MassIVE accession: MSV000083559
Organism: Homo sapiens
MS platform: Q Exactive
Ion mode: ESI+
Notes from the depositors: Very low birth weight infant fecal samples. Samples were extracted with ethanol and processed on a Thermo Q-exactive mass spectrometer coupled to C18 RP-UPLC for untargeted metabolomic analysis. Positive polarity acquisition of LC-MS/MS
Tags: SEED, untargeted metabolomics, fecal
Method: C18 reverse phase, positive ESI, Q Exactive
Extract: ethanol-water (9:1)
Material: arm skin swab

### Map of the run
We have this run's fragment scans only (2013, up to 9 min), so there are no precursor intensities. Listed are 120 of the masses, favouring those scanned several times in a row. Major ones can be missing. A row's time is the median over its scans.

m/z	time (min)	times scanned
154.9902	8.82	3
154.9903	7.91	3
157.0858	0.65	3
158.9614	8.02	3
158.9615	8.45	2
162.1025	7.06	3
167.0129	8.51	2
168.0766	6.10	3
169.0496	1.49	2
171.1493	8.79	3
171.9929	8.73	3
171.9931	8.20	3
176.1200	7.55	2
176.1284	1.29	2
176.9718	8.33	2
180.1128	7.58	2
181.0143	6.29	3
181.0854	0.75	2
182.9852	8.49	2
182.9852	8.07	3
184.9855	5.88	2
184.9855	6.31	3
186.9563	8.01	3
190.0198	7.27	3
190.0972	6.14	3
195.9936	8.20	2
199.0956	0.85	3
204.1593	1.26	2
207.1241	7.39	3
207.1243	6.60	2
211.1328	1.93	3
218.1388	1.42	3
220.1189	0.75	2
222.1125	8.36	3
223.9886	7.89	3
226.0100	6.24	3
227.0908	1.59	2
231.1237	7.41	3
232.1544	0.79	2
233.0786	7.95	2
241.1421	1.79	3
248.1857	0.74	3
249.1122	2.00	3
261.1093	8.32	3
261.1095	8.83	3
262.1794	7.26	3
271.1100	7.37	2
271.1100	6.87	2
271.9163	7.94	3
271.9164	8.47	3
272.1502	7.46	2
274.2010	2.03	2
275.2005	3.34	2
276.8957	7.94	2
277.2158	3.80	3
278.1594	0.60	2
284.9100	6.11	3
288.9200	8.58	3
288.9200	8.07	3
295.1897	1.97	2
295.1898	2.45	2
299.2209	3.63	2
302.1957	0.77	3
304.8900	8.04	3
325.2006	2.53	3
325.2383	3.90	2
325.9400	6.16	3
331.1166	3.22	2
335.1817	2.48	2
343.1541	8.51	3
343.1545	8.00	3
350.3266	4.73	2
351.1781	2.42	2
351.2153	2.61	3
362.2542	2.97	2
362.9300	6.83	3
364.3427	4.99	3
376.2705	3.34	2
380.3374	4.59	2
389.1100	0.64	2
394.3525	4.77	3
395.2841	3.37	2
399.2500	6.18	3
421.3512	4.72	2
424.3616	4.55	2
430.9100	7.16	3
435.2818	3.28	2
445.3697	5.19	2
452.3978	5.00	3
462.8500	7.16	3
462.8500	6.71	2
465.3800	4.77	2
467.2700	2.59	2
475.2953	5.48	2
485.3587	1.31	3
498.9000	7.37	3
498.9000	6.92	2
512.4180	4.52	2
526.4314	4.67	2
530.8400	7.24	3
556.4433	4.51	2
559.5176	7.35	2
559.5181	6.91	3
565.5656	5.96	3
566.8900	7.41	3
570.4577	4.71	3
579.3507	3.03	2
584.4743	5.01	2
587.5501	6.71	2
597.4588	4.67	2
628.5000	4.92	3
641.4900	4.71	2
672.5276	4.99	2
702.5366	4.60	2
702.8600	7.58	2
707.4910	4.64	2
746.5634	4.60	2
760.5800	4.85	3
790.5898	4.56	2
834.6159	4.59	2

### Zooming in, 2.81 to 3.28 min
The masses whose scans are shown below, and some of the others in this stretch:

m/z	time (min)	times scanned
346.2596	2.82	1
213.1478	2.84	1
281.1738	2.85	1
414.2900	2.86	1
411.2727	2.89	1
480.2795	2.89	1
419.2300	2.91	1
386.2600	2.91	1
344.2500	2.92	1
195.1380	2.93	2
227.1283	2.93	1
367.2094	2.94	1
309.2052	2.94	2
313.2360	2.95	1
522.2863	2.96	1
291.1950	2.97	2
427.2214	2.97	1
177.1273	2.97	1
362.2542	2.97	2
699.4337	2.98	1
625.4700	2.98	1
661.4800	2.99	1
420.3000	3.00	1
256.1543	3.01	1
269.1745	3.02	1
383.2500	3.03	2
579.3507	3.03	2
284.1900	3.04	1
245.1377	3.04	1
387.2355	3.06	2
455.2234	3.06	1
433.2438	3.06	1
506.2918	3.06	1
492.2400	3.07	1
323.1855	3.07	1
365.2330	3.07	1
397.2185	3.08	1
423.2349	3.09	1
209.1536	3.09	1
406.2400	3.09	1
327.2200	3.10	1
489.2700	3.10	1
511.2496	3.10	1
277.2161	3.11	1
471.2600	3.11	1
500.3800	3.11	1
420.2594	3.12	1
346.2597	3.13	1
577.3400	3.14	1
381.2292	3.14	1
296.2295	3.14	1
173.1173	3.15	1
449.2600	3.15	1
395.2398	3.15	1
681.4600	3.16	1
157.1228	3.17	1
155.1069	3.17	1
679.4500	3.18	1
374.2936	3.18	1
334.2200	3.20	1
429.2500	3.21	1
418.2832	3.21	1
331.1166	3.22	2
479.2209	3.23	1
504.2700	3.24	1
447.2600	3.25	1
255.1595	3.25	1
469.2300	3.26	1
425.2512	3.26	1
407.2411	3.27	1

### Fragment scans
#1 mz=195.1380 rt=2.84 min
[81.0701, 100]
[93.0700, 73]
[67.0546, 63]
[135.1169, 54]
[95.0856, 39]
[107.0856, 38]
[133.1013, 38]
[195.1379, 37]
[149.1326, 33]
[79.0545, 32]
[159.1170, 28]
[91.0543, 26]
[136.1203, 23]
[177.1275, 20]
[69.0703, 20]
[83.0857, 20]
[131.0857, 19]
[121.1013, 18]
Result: The ion is C12H19O2+.

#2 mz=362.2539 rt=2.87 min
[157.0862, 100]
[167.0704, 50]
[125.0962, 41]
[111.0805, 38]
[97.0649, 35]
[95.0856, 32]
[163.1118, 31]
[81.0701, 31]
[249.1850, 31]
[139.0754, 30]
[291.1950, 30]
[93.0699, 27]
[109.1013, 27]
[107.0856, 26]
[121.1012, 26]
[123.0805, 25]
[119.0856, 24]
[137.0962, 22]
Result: Tentative composition C18H36NO6+.
Candidates for C18H32O6 [M+NH4]+, with the chance of each: delta14-9-PhytoF, CCC(O)C=CC(O)C1CC(O)C(CCCCCCCC(=O)O)O1 (0.07); CCC(CC(C)CC1(CC)CC(CC)C(CC(=O)O)OO1)C(=O)O (0.04); FA 18:2+4O, CCC(O)C1CC(O)C(C=CC(O)CCCCCCCC(=O)O)O1 (0.03); none of these (0.86)

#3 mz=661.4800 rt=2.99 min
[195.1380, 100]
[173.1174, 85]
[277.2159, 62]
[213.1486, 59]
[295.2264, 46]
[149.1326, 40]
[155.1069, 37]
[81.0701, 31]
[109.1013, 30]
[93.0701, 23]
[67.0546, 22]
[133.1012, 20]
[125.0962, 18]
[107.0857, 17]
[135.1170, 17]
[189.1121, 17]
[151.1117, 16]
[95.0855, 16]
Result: Formula candidates: C36H70O8P+ 0.36; C43H65O5+ 0.10. Fragments with one fitting formula: 149.1326 C11H17+, 109.1013 C8H13+, 93.0701 C7H9+, 81.0701 C6H9+, 67.0546 C5H7+.

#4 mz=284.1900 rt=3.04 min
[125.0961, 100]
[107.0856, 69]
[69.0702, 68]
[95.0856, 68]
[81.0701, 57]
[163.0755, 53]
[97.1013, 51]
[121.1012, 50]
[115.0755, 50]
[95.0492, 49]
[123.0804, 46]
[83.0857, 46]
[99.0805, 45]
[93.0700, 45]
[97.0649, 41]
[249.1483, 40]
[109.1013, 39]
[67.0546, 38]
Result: Fragments with one fitting formula: 107.0856 C8H11+, 97.1013 C7H13+, 95.0856 C7H11+, 81.0701 C6H9+, 69.0702 C5H9+.

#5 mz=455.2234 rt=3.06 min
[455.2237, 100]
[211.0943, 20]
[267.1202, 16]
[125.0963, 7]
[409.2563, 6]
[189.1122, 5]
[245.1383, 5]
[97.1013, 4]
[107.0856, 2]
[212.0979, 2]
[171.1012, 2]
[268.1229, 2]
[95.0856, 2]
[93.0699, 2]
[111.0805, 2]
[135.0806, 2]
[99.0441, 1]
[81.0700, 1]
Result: Tentative composition C21H36NaO9+.

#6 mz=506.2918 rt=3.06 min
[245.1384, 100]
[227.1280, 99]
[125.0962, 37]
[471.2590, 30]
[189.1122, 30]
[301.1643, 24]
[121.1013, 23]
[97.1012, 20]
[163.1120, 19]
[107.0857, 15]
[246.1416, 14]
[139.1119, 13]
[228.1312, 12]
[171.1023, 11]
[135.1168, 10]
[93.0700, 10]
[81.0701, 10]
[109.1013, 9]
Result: Tentative composition C24H44NO10+. A better scan would help confirm this.

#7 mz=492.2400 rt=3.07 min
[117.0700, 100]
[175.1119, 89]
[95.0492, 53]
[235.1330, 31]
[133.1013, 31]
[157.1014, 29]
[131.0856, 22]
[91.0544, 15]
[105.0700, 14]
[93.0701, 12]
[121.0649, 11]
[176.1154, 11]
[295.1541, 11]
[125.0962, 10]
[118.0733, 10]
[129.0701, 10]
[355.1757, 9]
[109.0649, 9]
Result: Tentative composition C22H38NO11+. A better scan would help confirm this.

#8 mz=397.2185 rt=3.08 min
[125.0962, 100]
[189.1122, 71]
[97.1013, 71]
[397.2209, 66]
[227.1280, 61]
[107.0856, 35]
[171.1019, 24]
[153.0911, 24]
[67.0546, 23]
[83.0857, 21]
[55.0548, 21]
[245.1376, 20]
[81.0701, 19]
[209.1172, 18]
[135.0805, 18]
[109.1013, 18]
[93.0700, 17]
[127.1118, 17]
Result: Formula candidates: C19H34NaO7+ 0.11. Fragments with one fitting formula: 107.0856 C8H11+, 97.1013 C7H13+, 83.0857 C6H11+, 67.0546 C5H7+, 55.0548 C4H7+.

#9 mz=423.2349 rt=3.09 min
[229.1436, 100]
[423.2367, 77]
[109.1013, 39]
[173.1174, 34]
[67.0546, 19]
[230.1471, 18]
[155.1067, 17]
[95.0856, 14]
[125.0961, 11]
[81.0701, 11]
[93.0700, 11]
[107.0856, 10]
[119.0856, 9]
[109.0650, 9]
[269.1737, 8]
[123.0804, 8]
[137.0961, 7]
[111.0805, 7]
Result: Ion C21H36NaO7+, likely [M+Na]+ of C21H36O7; structure open. A better scan would help confirm this.

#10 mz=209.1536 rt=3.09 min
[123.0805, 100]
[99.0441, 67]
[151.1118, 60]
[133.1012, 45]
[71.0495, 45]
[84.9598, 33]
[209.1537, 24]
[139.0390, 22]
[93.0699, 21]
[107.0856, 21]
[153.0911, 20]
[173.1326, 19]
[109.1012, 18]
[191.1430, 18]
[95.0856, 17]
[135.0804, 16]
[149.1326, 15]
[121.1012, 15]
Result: Ion C13H21O2+, likely [M+H]+ of C13H20O2; structure open.
Candidates for C13H20O2 [M+H]+, with the chance of each: CC(=O)C=CC12OC1(C)CCCC2(C)C (0.11); 3,5,5-trimethyl-4-(3-oxobutyl)cyclohex-2-en-1-one, CC(=O)CCC1C(C)=CC(=O)CC1(C)C (0.09); none of these (0.80)

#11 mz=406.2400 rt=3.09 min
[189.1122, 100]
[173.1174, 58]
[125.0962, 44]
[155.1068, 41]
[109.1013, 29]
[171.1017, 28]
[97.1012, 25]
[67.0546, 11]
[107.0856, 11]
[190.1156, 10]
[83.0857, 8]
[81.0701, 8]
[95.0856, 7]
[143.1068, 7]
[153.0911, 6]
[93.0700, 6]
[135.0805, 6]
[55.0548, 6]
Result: Fragments with one fitting formula: 109.1013 C8H13+, 107.0856 C8H11+, 97.1012 C7H13+, 83.0857 C6H11+, 67.0546 C5H7+.

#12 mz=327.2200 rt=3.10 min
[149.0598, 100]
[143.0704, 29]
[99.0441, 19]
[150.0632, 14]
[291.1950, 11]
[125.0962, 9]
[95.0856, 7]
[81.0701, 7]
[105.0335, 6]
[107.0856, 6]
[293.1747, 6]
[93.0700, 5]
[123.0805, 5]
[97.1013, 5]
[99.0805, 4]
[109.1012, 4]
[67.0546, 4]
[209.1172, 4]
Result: Fragments with one fitting formula: 107.0856 C8H11+, 95.0856 C7H11+, 93.0700 C7H9+, 81.0701 C6H9+.

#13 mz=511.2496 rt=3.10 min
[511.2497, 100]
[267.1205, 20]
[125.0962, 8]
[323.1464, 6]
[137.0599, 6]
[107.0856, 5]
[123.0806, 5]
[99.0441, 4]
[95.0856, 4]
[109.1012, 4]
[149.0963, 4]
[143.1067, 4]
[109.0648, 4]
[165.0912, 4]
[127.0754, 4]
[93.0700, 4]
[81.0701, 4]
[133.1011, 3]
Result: Tentative composition C24H40NaO10+.

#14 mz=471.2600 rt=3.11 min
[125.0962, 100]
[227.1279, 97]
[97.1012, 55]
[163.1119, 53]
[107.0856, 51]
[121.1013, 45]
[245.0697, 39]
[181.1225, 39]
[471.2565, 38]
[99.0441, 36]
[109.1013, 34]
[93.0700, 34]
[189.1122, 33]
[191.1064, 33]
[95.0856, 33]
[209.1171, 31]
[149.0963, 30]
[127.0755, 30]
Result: Tentative composition C24H39O9+.

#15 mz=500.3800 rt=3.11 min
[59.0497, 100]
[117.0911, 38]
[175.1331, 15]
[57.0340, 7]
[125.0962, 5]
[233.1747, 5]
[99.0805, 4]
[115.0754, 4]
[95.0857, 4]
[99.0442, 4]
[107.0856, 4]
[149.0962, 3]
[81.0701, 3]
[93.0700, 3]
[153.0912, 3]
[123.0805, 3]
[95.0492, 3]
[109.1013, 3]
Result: [M+NH4]+ of C24H50O9; best candidate, uncertain: PPG (8), CC(O)COC(C)COC(C)COC(C)COC(C)COC(C)COC(C)COC(C)CO. Likely class: Organooxygen compounds.
Candidates for C24H50O9 [M+NH4]+, with the chance of each: PPG (8), CC(O)COC(C)COC(C)COC(C)COC(C)COC(C)COC(C)COC(C)CO (0.69); CC(O)COC(C)COC(C)COC(C)COCC(C)OCC(C)OCC(C)OCC(C)O (0.06); none of these (0.25)

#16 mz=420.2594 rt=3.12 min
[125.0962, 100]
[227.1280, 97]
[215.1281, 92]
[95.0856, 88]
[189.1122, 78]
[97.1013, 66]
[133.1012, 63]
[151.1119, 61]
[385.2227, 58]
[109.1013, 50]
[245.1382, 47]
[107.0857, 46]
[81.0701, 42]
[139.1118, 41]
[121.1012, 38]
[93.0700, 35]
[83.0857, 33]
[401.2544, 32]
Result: Ion C20H38NO8+, likely [M+NH4]+ of C20H34O8; structure open.

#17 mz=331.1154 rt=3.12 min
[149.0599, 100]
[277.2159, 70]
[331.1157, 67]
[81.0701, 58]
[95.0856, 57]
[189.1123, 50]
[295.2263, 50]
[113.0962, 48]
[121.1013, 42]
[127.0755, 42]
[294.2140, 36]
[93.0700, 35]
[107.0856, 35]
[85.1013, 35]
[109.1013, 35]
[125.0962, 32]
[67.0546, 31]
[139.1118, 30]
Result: Tentative composition C18H19O6+. A better scan would help confirm this.

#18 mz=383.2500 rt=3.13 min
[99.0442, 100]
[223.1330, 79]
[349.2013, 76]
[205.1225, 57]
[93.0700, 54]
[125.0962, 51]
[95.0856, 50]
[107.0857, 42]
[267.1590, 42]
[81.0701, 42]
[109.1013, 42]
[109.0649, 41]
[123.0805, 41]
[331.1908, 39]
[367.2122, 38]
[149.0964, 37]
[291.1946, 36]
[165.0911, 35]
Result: Fragments with one fitting formula: 109.1013 C8H13+, 107.0857 C8H11+, 95.0856 C7H11+, 93.0700 C7H9+, 81.0701 C6H9+.

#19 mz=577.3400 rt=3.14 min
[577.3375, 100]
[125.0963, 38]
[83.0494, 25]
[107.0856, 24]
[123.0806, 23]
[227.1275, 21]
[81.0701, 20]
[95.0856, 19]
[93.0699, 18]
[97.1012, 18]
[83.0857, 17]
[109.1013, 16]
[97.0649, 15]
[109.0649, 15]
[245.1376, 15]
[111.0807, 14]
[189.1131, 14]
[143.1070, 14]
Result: The ion is C32H49O9+. A better scan would help confirm this.

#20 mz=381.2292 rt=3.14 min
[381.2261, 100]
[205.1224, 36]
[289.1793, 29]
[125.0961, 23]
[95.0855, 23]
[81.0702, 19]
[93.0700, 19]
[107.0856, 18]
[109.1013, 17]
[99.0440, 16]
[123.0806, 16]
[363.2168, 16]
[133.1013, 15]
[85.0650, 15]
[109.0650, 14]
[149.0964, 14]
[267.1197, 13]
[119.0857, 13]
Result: Tentatively the lipid MG 18:5;O2 (C21H32O6, [M+H]+). A better scan would help confirm this.

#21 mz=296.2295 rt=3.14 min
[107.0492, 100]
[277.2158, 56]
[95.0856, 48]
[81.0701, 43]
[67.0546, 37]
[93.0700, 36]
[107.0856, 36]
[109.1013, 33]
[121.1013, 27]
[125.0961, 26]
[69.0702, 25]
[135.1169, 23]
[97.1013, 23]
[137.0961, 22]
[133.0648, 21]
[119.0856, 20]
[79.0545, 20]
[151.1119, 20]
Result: Tentative composition C18H31O3+. The selected precursor is its M+1 isotope peak.

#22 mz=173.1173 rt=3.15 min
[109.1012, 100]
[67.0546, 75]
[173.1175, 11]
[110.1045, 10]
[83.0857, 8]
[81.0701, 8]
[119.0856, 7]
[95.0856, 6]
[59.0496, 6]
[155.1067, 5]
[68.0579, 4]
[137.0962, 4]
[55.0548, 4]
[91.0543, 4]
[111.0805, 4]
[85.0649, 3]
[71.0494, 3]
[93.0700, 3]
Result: The ion is C9H17O3+.

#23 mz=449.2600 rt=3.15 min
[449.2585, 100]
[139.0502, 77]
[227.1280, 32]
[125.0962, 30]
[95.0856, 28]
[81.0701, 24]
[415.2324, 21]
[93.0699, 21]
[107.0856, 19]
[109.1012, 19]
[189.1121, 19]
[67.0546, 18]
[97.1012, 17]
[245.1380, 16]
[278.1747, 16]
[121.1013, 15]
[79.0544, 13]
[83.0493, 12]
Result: Fragments with one fitting formula: 109.1012 C8H13+, 107.0856 C8H11+, 95.0856 C7H11+, 93.0699 C7H9+, 81.0701 C6H9+.

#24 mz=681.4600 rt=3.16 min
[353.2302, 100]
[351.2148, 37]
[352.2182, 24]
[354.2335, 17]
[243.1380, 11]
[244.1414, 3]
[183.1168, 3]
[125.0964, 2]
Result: Formula candidates: C38H65O10+ 0.12.

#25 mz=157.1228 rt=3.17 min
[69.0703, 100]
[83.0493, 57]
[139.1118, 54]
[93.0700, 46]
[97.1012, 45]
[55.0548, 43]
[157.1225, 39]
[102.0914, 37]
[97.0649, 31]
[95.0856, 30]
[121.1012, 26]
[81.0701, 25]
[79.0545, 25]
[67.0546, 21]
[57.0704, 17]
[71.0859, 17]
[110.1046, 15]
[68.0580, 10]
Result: Ion C9H17O2+, likely [M+H]+ of C9H16O2; structure open.

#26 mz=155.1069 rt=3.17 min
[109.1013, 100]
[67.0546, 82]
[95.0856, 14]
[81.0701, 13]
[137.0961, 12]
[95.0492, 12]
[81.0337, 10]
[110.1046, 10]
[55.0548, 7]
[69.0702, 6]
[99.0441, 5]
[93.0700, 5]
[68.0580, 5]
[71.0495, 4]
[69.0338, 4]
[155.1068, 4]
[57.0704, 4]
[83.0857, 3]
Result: The ion is C9H15O2+.

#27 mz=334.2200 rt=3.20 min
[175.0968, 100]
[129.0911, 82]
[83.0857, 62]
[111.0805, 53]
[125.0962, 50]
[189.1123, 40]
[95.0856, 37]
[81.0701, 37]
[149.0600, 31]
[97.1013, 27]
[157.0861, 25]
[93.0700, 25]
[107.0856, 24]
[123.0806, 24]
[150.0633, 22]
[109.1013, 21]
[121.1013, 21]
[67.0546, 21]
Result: Ion C16H32NO6+, likely [M+NH4]+ of C16H28O6; structure open.

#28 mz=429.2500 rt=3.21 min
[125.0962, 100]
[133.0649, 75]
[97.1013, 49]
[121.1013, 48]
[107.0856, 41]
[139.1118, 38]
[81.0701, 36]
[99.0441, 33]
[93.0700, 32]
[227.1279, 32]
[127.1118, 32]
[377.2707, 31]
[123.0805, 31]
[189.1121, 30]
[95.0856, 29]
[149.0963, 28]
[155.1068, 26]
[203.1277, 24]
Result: The ion is C22H37O8+.

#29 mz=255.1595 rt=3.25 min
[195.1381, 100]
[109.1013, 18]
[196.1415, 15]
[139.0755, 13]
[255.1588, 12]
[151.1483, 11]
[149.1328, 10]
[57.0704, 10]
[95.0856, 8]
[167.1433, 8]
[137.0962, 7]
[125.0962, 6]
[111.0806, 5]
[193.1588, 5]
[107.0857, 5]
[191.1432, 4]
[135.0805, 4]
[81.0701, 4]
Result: The ion is C14H23O4+.

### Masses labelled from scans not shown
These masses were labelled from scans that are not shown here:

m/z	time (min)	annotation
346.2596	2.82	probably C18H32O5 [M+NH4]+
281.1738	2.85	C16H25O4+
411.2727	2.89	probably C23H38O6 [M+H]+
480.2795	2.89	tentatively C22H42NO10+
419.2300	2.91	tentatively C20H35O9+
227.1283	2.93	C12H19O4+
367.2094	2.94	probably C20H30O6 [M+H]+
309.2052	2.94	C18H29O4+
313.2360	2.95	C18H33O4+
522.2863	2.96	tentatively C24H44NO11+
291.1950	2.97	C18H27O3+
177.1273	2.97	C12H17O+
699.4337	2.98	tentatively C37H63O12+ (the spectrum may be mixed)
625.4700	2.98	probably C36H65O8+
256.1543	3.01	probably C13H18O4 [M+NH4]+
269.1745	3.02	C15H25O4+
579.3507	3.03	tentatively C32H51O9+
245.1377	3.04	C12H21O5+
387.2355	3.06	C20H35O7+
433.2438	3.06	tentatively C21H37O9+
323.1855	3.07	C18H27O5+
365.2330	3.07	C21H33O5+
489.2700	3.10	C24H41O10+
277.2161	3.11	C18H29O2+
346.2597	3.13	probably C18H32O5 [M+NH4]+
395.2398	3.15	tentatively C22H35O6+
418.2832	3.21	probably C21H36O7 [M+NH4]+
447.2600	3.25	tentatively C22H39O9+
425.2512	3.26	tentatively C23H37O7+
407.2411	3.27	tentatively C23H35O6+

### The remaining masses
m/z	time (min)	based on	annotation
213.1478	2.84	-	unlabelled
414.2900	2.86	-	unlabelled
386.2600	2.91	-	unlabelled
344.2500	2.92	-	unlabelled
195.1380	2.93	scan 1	C12H19O2+
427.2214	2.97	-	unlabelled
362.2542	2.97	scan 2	tentatively C18H36NO6+
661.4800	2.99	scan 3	unlabelled
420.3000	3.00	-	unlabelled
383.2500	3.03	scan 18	unlabelled
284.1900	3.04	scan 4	unlabelled
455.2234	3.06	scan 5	tentatively C21H36NaO9+
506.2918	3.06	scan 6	tentatively C24H44NO10+
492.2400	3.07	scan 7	tentatively C22H38NO11+
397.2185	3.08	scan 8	unlabelled
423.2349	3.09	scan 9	probably C21H36O7 [M+Na]+
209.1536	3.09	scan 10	probably C13H20O2 [M+H]+
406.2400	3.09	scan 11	unlabelled
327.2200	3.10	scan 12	unlabelled
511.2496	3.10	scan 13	tentatively C24H40NaO10+
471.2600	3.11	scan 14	tentatively C24H39O9+
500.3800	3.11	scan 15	tentatively PPG (8), C24H50O9 [M+NH4]+, usually a lab contaminant
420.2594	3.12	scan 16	probably C20H34O8 [M+NH4]+
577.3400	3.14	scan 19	probably C32H49O9+
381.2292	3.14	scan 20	tentatively MG 18:5;O2, C21H32O6 [M+H]+
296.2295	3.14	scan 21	perhaps an isotope peak of C18H31O3+
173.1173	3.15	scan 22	C9H17O3+
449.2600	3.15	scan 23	unlabelled
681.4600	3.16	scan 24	unlabelled
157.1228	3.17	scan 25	probably C9H16O2 [M+H]+
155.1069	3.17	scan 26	C9H15O2+
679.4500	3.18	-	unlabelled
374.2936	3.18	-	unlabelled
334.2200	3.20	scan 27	probably C16H28O6 [M+NH4]+
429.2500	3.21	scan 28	C22H37O8+
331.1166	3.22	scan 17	tentatively C18H19O6+
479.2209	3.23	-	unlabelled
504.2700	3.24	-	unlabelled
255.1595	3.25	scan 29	C14H23O4+
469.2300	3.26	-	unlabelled